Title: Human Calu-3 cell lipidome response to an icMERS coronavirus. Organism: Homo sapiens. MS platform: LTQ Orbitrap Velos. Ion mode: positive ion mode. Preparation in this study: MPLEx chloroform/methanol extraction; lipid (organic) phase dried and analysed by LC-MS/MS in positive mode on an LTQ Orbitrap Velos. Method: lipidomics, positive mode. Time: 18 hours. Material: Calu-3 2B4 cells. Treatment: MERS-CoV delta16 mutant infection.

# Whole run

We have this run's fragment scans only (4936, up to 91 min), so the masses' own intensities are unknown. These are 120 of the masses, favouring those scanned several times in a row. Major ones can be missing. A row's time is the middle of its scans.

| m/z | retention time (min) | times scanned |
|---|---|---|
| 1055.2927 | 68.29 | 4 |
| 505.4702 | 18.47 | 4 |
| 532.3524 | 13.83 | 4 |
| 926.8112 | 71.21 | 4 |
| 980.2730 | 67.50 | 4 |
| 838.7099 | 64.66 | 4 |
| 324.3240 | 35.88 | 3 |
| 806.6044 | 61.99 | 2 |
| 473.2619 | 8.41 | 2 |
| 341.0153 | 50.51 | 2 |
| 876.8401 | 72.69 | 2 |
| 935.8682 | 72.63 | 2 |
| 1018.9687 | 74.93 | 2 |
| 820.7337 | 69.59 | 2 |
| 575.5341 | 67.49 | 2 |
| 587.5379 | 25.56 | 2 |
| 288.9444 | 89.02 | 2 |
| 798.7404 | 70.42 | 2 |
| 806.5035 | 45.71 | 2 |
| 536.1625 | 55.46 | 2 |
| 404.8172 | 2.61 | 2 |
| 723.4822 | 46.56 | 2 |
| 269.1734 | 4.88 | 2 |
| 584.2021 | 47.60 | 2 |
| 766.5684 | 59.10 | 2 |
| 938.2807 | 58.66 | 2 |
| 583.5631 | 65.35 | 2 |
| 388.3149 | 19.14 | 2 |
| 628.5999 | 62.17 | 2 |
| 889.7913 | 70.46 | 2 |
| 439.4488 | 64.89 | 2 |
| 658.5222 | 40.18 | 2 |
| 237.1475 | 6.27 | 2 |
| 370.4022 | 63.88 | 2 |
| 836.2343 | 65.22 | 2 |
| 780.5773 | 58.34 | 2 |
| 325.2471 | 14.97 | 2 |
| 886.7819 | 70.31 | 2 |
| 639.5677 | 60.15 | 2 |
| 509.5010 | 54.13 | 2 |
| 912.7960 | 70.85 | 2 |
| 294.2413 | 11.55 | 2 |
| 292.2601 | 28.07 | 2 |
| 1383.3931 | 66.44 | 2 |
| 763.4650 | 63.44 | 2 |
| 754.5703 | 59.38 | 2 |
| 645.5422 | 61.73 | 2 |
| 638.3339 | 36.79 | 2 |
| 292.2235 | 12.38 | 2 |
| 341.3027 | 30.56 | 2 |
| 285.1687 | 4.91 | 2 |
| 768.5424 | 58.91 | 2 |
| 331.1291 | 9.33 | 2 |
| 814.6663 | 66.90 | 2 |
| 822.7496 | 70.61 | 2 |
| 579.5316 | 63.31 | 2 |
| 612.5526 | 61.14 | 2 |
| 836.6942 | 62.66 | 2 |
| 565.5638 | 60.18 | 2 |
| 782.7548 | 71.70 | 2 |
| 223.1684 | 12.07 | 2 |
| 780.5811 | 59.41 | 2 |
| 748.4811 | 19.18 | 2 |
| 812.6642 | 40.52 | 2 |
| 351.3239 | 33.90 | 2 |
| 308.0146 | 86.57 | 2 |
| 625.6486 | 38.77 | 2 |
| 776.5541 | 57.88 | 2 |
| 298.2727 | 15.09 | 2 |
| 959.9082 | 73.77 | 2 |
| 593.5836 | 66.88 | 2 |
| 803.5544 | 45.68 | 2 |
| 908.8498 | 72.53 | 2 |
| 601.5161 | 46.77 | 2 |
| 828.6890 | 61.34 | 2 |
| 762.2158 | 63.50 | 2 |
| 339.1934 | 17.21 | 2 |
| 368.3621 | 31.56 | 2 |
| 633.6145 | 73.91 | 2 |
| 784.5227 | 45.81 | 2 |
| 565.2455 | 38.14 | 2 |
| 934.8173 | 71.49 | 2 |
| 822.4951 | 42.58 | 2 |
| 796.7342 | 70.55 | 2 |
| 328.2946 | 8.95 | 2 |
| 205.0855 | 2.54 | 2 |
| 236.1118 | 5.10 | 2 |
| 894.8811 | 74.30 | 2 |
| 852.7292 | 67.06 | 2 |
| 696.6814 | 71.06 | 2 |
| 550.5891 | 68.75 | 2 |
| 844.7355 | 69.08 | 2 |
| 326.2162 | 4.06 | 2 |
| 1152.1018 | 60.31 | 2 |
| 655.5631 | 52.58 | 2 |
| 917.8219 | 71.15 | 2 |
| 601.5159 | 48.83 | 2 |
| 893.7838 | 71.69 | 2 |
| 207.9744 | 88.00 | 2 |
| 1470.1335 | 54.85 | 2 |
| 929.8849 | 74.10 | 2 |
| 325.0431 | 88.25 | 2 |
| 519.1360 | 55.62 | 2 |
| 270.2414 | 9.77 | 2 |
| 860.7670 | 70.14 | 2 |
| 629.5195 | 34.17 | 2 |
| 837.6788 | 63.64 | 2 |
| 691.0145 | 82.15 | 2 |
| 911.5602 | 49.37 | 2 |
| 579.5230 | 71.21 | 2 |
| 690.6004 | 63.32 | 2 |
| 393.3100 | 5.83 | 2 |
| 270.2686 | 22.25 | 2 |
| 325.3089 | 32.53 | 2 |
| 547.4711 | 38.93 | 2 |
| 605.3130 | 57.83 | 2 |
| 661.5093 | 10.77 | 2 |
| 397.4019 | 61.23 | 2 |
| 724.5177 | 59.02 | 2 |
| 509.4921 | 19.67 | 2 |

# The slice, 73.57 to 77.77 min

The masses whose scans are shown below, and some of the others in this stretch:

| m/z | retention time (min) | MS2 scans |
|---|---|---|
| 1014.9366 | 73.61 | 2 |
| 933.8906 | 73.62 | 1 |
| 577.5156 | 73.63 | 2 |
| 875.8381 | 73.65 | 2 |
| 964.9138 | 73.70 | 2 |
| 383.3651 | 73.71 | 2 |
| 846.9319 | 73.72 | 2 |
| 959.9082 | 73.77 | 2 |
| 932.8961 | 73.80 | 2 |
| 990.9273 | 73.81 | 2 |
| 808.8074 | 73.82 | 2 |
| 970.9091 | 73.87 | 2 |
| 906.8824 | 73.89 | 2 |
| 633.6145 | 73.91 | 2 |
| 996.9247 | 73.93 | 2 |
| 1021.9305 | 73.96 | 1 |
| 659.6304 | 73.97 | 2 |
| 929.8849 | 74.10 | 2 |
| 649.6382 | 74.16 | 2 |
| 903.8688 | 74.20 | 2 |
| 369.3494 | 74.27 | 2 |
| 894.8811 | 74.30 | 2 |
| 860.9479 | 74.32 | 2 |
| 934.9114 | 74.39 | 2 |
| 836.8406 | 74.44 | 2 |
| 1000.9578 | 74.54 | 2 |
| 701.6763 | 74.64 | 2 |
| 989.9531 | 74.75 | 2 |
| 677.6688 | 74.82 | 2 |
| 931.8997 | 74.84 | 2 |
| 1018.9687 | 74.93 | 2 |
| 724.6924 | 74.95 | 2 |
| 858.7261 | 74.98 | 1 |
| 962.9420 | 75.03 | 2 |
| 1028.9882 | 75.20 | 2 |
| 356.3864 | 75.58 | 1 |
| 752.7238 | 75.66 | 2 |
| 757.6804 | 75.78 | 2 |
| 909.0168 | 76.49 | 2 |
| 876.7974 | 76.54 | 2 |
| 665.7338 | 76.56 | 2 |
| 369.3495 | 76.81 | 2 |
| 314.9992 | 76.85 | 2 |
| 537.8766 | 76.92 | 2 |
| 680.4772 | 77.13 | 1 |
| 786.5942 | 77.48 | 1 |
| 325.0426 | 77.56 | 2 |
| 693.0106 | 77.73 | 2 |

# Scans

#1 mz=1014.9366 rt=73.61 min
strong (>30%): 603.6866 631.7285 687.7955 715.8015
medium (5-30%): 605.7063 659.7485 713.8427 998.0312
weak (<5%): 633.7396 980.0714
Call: Ion formula probably C65H124NO6+.

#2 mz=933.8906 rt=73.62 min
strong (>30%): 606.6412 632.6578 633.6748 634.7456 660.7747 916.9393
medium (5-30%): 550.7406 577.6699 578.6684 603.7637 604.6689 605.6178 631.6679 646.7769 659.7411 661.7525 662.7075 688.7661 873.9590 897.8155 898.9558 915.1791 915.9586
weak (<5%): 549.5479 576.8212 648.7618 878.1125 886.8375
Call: Ion formula probably C59H117N2O5+. A better scan would help confirm this.

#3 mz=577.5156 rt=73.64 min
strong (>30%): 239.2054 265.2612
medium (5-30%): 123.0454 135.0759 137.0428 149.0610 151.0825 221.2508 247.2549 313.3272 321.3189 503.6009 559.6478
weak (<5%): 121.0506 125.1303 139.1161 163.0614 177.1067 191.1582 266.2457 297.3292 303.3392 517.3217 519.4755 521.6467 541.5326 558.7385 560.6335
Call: Ion formula C37H69O4+; adduct and structure open. A better scan would help confirm this. Much of the strong signal is not assigned to this ion.

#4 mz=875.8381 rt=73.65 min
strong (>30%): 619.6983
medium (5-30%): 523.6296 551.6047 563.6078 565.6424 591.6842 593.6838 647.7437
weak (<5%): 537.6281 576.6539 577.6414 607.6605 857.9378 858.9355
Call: Ion formula C57H111O5+; adduct and structure open. A better scan would help confirm this.

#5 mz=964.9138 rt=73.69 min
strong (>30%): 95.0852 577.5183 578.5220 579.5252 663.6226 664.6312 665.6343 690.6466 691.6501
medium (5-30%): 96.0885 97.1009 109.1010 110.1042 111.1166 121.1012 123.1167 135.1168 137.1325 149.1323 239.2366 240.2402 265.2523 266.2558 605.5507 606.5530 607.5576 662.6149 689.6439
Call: By mass alone: 149.1323 C11H17+, 137.1325 C10H17+, 135.1168 C10H15+, 123.1167 C9H15+, 121.1012 C9H13+, 111.1166 C8H15+, 109.1010 C8H13+, 97.1009 C7H13+, 95.0852 C7H11+.

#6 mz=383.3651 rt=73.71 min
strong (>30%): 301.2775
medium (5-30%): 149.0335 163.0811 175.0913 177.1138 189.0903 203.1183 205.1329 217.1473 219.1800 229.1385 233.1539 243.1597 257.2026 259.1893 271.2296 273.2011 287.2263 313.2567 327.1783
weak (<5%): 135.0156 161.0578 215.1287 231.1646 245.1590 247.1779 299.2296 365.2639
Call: Ion formula C28H47+; adduct and structure open. A better scan would help confirm this. Much of the strong signal is not assigned to this ion.

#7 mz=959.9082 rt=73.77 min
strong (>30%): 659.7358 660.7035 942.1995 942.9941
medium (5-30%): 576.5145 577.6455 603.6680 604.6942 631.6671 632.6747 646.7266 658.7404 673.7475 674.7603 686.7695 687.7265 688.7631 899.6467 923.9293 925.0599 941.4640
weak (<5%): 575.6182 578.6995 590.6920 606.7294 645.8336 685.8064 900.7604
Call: Ion formula probably C61H119N2O5+. Another ion of the same compound would help confirm this.

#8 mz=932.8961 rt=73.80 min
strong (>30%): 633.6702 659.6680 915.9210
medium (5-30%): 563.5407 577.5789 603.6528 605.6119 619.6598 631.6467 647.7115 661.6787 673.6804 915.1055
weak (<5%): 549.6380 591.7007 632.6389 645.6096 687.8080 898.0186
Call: Ion formula probably C60H118NO5+. A better scan would help confirm this.

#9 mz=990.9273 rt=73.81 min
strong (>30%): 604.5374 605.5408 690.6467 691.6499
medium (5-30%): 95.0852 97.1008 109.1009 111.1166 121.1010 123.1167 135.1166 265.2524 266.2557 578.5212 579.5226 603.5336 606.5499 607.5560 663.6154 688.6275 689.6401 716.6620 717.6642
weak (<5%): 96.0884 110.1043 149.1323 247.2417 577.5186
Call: By mass alone: 135.1166 C10H15+, 123.1167 C9H15+, 121.1010 C9H13+, 111.1166 C8H15+, 109.1009 C8H13+, 97.1008 C7H13+, 95.0852 C7H11+.

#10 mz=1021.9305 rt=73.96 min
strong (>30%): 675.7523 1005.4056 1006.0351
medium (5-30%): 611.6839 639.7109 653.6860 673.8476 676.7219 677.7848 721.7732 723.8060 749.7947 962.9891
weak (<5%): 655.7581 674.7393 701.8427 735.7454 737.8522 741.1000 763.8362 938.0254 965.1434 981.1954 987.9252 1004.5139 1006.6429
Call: Ion formula probably C67H122NO5+. The selected precursor is its M+1 isotope peak.

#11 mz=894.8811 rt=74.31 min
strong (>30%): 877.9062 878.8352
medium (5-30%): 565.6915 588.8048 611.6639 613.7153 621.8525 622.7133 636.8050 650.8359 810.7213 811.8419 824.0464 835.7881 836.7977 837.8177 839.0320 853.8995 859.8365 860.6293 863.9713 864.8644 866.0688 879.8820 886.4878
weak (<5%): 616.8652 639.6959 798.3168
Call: Ion formula probably C57H116NO5+. A better scan would help confirm this.

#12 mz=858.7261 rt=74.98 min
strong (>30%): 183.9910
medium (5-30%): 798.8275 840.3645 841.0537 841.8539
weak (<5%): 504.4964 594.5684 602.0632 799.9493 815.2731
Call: Ion formula probably C50H101NO7P+. A better scan would help confirm this.
Fragment ions: m/z 183.9910 C7H5O4P+•

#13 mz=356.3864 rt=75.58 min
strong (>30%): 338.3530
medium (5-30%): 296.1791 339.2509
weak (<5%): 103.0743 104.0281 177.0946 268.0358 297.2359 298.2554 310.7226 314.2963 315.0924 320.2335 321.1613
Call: Ion formula probably C23H50NO+.

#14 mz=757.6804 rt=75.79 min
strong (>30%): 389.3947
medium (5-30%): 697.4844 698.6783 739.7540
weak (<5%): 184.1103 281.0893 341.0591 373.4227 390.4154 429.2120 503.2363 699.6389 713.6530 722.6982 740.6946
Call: Ion formula probably C51H90NaO2+. Another ion of the same compound would help confirm this. Much of the strong signal is not assigned to this ion.

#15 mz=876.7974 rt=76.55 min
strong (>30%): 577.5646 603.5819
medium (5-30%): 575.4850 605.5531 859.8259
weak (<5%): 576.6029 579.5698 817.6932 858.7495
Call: Ion formula C55H106NO6+; adduct and structure open. A better scan would help confirm this.

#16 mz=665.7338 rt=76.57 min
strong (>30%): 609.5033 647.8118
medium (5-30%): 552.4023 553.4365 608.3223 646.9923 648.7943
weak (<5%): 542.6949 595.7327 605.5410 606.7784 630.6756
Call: Likely inorganic or metal-containing ion.

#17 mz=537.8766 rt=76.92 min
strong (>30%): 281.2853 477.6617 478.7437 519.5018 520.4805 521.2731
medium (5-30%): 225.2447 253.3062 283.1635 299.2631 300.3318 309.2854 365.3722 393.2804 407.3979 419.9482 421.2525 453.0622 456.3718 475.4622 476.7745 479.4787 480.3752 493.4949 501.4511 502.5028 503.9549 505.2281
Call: Likely inorganic or metal-containing ion. A better scan would help confirm this.

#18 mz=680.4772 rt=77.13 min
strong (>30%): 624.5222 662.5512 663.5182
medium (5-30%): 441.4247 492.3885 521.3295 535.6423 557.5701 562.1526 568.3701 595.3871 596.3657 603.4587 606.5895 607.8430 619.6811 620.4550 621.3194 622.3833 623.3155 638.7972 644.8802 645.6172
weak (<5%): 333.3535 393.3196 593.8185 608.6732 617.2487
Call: Ion formula probably C42H67NO4P+. Another ion of the same compound would help confirm this.

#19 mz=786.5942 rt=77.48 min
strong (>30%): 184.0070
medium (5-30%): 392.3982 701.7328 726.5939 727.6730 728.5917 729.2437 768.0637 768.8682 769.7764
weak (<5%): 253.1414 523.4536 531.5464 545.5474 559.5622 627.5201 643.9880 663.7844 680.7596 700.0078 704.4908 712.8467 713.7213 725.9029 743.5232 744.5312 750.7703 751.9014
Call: Ion formula probably C44H85NO8P+. A better scan would help confirm this.
Fragment ions: m/z 728.5917 C42H83NO6P+ loss of C2H2O2

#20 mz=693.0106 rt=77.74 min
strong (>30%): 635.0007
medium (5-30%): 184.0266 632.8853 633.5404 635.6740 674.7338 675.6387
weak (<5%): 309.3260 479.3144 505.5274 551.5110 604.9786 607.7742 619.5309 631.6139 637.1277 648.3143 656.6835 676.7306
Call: Likely inorganic or metal-containing ion.

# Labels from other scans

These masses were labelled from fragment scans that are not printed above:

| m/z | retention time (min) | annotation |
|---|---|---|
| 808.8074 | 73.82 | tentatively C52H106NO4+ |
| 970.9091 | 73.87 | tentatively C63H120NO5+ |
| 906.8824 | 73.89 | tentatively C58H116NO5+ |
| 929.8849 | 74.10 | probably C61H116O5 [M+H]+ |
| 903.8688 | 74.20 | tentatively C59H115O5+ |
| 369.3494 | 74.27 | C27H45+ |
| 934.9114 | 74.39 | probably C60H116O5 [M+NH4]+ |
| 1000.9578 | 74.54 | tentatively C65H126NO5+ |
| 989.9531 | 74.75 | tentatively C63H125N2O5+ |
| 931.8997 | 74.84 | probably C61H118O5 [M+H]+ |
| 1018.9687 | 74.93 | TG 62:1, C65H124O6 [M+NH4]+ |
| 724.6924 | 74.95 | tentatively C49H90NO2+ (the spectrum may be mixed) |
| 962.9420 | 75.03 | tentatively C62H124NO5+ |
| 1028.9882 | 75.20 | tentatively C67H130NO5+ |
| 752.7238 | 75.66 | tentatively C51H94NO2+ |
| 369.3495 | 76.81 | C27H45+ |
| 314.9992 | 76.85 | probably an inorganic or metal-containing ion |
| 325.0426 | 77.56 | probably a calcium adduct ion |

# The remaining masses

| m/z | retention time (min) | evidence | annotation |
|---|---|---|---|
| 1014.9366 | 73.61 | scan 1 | tentatively C65H124NO6+ |
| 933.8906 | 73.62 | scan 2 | tentatively C59H117N2O5+ |
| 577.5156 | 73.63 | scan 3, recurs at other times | probably C37H69O4+ (the spectrum may be mixed) (perhaps background, or a peak's tail) |
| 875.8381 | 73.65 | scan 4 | probably C57H111O5+ |
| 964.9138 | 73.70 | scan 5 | not assigned |
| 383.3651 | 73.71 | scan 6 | probably C28H47+ (the spectrum may be mixed) |
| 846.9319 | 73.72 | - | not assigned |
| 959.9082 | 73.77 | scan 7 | tentatively C61H119N2O5+ |
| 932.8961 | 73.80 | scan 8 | tentatively C60H118NO5+ |
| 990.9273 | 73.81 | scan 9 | not assigned |
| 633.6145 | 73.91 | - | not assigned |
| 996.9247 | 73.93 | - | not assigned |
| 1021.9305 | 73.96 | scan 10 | perhaps an isotope peak of C67H122NO5+ |
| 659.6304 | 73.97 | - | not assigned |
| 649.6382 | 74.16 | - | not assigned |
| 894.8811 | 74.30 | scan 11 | tentatively C57H116NO5+ |
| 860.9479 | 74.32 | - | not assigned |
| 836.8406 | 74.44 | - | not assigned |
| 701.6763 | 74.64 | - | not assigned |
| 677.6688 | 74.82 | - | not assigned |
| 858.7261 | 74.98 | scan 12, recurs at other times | tentatively C50H101NO7P+ (perhaps background, or a peak's tail) |
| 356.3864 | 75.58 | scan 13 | tentatively C23H50NO+ |
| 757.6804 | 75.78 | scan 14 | tentatively C51H90NaO2+ (the spectrum may be mixed) |
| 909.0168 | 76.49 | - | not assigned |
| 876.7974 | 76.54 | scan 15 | probably C55H106NO6+ |
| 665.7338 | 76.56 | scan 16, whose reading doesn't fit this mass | not assigned |
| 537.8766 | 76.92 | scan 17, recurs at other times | probably an inorganic or metal-containing ion (perhaps background, or a peak's tail) |
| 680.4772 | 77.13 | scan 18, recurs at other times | tentatively C42H67NO4P+ (perhaps background, or a peak's tail) |
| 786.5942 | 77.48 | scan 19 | tentatively C44H85NO8P+ |
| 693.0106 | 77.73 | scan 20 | probably an inorganic or metal-containing ion |